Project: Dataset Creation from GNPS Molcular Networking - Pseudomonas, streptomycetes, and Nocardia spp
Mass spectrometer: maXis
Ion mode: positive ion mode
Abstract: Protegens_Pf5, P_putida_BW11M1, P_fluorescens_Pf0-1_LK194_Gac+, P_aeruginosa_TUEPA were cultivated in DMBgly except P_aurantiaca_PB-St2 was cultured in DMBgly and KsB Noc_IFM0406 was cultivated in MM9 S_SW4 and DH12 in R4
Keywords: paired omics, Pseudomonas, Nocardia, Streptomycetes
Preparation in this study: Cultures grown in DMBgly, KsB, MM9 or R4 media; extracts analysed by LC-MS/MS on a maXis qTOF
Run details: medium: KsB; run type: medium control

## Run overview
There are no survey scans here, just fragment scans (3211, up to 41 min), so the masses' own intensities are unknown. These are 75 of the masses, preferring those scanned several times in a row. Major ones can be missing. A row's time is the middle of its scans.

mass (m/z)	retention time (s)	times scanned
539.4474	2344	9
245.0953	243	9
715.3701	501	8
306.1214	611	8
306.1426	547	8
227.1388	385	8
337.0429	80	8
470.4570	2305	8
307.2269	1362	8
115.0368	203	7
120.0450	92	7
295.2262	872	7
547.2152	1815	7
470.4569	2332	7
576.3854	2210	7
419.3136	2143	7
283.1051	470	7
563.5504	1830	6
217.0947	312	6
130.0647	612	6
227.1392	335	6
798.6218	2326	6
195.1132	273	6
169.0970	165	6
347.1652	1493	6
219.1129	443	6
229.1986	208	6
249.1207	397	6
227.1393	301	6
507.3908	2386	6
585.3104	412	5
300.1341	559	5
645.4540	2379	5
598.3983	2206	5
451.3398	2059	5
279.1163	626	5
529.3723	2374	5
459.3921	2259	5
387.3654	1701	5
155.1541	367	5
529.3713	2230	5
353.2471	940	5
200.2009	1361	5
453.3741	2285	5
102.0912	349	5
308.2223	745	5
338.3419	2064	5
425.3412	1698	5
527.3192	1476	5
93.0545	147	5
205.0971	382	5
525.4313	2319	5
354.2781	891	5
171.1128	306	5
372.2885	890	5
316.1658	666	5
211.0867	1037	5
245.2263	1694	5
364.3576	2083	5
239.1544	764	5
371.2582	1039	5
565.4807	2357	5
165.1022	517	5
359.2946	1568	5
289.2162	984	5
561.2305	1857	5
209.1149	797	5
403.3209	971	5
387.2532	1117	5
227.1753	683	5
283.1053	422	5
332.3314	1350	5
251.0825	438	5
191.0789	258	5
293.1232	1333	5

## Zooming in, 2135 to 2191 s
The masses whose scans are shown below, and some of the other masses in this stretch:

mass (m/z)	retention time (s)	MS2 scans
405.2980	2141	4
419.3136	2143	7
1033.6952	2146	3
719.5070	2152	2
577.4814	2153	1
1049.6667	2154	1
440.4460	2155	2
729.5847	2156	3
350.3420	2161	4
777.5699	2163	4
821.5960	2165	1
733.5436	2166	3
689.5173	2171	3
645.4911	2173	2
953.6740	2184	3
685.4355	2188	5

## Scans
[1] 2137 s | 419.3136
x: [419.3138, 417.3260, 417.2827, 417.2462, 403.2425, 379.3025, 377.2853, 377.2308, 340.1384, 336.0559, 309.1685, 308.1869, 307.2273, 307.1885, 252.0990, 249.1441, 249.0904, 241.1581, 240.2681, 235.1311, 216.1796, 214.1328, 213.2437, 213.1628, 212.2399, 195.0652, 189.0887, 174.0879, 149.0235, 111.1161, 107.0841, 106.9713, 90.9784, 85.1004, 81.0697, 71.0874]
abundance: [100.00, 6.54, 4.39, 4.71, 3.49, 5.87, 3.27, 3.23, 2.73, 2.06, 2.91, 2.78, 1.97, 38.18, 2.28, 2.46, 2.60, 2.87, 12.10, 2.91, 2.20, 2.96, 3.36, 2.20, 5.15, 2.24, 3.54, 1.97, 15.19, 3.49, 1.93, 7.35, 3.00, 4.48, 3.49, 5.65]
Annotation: Tentative composition C24H44NaO4+.

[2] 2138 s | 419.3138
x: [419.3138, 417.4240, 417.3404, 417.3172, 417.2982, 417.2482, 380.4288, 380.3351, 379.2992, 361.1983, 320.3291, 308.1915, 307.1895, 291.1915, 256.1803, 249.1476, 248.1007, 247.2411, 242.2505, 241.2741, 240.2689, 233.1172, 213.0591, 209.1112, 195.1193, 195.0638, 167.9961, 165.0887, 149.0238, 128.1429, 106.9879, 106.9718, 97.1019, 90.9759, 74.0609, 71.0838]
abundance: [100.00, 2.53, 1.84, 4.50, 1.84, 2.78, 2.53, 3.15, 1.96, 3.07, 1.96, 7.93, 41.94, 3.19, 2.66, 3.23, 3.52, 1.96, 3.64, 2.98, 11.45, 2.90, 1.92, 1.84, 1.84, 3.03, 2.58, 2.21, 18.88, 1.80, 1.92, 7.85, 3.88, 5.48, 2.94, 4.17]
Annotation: Composition C24H44NaO4+; not identified further. This scan alone may not settle the call.

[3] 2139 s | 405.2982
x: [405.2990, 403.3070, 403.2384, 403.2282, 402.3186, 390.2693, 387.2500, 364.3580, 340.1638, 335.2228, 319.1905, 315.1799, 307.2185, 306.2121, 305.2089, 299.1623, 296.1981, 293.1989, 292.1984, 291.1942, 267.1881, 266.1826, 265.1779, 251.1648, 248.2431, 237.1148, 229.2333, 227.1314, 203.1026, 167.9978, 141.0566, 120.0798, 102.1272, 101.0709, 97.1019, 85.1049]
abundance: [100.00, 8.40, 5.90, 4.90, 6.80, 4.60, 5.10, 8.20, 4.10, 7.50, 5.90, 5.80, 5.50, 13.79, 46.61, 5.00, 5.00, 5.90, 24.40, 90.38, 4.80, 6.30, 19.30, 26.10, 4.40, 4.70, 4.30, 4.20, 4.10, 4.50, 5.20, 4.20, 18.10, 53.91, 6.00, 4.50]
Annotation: Low-mass fragments fit 102.1272 C6H16N+, 101.0709 C4H9N2O+, 97.1019 C7H13+.

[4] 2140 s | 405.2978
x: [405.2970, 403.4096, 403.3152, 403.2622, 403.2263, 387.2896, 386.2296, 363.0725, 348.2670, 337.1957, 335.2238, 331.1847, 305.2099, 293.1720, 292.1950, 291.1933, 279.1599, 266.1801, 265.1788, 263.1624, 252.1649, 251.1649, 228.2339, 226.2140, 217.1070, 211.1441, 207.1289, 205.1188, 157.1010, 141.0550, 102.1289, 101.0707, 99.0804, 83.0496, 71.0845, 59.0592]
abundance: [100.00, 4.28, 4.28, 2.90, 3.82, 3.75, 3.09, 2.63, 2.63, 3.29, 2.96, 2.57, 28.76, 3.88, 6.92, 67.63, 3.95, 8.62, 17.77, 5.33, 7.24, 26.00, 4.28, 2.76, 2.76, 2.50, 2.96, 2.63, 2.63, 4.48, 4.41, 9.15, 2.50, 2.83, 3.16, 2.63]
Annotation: Candidate ion formulas, none certain: C23H42NaO4+ 0.10. Low-mass fragments fit 141.0550 C7H9O3+, 101.0707 C4H9N2O+.

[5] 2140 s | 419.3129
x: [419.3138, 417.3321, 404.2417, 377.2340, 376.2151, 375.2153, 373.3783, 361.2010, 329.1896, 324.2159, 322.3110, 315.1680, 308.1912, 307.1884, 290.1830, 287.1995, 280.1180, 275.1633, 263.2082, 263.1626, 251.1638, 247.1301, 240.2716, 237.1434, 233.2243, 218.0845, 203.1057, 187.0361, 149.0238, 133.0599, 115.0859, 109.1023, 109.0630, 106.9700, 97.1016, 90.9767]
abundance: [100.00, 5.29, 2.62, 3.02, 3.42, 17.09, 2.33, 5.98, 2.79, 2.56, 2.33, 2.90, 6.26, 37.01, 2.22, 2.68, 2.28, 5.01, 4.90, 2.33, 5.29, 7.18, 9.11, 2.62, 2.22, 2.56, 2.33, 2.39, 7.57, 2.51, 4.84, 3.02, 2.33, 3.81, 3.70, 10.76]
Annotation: Tentative composition C24H44NaO4+.

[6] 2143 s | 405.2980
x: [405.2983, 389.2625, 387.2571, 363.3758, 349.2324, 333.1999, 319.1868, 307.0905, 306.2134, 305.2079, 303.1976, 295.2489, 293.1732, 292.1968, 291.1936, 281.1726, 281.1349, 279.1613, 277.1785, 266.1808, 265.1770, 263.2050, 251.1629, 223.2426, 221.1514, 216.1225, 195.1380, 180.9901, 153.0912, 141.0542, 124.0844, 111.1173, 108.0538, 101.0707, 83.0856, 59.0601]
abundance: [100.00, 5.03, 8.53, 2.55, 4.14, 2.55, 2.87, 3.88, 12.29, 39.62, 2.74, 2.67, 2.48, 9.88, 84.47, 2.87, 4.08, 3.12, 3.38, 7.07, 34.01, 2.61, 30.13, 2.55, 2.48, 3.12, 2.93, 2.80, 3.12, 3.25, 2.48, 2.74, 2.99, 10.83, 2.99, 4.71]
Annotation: Low-mass fragments fit 101.0707 C4H9N2O+, 59.0601 C2H7N2+.

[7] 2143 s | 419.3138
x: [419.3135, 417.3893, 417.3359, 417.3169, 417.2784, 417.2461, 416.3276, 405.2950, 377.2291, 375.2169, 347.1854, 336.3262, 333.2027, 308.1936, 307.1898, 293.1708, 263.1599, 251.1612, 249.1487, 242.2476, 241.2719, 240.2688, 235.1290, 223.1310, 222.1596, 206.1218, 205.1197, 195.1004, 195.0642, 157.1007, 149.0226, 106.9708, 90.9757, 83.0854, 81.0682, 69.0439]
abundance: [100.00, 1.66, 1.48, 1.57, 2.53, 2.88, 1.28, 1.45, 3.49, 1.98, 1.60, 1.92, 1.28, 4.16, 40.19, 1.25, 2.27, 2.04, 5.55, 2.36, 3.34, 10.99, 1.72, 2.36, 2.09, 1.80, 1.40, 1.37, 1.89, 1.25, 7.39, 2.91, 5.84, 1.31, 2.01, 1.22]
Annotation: C24H44NaO4+; most likely C24H44O4 as [M+Na]+. No structure assigned. This scan alone may not settle the call. Estimated probability 0.91.
Structure candidates for C24H44O4 [M+Na]+, most likely first: bis(2-ethylhexyl) cyclohexane-1,2-dicarboxylate, CCCCC(CC)COC(=O)C1CCCCC1C(=O)OCC(CC)CCCC: 0.16 | bis(2-ethylhexyl) cyclohexane-1,4-dicarboxylate, CCCCC(CC)COC(=O)C1CCC(C(=O)OCC(CC)CCCC)CC1: 0.11 | 2-O-(2-ethylhexyl) 1-O-octyl cyclohexane-1,2-dicarboxylate, CCCCCCCCOC(=O)C1CCCCC1C(=O)OCC(CC)CCCC: 0.04 | something else: 0.69

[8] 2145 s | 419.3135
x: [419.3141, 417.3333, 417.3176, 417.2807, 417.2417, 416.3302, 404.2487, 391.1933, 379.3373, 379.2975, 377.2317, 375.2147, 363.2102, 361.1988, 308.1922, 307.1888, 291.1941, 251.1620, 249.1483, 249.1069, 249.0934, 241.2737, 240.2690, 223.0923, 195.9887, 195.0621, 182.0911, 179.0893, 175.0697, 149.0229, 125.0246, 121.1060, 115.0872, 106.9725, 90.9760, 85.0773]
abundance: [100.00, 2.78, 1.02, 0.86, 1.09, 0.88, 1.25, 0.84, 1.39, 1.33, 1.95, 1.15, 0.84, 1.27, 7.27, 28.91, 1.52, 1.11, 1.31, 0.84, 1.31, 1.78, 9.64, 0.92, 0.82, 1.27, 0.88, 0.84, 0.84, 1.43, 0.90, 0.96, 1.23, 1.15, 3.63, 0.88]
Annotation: C24H44NaO4+; most likely C24H44O4 as [M+Na]+. No structure assigned. Estimated probability 0.93.
Structure candidates for C24H44O4 [M+Na]+, most likely first: bis(2-ethylhexyl) cyclohexane-1,2-dicarboxylate, CCCCC(CC)COC(=O)C1CCCCC1C(=O)OCC(CC)CCCC: 0.17 | bis(2-ethylhexyl) cyclohexane-1,4-dicarboxylate, CCCCC(CC)COC(=O)C1CCC(C(=O)OCC(CC)CCCC)CC1: 0.12 | 2-O-(2-ethylhexyl) 1-O-octyl cyclohexane-1,2-dicarboxylate, CCCCCCCCOC(=O)C1CCCCC1C(=O)OCC(CC)CCCC: 0.04 | something else: 0.67

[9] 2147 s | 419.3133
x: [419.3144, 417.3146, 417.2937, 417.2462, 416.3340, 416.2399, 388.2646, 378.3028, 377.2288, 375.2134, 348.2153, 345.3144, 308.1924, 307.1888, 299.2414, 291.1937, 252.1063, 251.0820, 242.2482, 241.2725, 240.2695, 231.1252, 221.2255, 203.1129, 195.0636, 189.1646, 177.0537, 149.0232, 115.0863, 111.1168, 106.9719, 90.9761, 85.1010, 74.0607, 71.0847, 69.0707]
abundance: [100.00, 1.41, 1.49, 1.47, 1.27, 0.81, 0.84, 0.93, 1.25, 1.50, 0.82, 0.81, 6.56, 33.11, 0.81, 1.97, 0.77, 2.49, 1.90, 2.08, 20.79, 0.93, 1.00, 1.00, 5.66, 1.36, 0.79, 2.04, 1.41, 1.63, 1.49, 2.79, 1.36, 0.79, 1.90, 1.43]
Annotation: C24H44NaO4+; most likely C24H44O4 as [M+Na]+. No structure assigned. Estimated probability 0.95.
Structure candidates for C24H44O4 [M+Na]+, most likely first: bis(2-ethylhexyl) cyclohexane-1,2-dicarboxylate, CCCCC(CC)COC(=O)C1CCCCC1C(=O)OCC(CC)CCCC: 0.17 | bis(2-ethylhexyl) cyclohexane-1,4-dicarboxylate, CCCCC(CC)COC(=O)C1CCC(C(=O)OCC(CC)CCCC)CC1: 0.12 | 2-O-(2-ethylhexyl) 1-O-octyl cyclohexane-1,2-dicarboxylate, CCCCCCCCOC(=O)C1CCCCC1C(=O)OCC(CC)CCCC: 0.04 | something else: 0.67

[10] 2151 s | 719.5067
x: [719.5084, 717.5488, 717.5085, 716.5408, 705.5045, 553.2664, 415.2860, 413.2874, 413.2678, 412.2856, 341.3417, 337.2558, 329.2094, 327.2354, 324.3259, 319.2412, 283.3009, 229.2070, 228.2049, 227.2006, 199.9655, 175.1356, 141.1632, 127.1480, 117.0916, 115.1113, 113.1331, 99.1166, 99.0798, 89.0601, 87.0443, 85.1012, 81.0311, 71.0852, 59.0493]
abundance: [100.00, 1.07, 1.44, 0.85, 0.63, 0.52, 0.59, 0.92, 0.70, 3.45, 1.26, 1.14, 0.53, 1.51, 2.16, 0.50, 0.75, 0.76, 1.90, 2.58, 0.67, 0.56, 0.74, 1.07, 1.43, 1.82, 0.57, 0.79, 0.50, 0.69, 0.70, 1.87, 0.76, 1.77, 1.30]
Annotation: Composition C40H72NaO9+; not identified further. Estimated probability 0.94. Class: Benzene and substituted derivatives. Another ion of the same compound would help confirm this.

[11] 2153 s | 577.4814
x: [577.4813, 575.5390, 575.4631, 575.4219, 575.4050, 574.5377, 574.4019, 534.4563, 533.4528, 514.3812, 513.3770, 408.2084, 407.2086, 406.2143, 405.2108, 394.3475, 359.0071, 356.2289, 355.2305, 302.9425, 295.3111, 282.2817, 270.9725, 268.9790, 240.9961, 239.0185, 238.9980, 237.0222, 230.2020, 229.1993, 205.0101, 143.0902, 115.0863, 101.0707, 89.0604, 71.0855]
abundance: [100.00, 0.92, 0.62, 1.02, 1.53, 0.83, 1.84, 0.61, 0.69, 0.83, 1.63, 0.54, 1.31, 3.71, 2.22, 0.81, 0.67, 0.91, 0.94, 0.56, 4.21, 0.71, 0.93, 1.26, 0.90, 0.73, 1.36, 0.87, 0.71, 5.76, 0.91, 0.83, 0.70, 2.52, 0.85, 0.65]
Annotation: Low-mass fragments fit 115.0863 C5H11N2O+, 101.0707 C4H9N2O+, 89.0604 C4H9O2+, 71.0855 C5H11+.

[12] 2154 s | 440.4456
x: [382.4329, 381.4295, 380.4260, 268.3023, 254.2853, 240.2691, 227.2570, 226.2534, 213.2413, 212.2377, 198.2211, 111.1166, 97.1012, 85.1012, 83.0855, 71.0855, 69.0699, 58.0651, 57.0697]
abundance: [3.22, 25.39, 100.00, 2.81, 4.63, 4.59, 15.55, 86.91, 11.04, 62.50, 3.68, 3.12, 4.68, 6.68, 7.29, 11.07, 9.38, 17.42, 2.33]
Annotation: C28H58NO2+; most likely C28H57NO2 as [M+H]+. No structure assigned. Estimated probability 0.90.

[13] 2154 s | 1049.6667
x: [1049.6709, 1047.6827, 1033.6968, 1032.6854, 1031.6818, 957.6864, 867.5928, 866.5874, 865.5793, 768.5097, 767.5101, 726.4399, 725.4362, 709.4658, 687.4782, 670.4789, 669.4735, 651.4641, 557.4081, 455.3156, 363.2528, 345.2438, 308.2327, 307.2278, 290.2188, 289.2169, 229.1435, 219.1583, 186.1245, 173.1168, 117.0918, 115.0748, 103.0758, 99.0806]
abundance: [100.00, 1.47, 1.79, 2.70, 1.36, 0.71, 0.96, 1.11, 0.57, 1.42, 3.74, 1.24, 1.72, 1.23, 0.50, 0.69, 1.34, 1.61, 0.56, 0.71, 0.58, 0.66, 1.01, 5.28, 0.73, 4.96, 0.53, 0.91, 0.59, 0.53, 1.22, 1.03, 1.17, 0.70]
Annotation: Low-mass fragments fit 117.0918 C6H13O2+, 103.0758 C5H11O2+, 99.0806 C6H11O+.

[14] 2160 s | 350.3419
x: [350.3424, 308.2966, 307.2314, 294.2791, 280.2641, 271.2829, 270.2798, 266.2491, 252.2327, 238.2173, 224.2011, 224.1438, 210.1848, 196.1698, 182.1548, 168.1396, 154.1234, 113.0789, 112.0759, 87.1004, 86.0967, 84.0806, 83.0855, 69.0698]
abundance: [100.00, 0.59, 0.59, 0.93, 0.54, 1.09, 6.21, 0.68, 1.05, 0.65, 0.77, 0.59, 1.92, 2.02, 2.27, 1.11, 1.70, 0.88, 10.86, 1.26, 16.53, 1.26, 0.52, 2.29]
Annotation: A weak lead: FA 18:1 amide of piperidine, C23H43NO, [M+H]+. Estimated probability 0.62.

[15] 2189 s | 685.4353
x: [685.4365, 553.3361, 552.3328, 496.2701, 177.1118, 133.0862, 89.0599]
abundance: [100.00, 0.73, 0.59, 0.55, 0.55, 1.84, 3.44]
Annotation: Tentative composition C42H63NaO4P+. Another ion of the same compound would help confirm this.

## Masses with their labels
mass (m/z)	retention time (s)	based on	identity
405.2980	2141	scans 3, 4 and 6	unknown
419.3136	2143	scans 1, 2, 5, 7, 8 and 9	probably C24H44O4 [M+Na]+
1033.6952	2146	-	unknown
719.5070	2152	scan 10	probably C40H72NaO9+
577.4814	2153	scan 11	unknown
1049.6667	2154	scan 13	unknown
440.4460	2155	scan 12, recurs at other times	probably C28H57NO2 [M+H]+ (perhaps background, or a peak's tail)
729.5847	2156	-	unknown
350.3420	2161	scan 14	tentatively FA 18:1 amide of piperidine, C23H43NO [M+H]+
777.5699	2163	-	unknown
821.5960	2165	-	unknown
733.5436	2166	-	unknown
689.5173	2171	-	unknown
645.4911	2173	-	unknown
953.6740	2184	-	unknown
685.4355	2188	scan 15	tentatively C42H63NaO4P+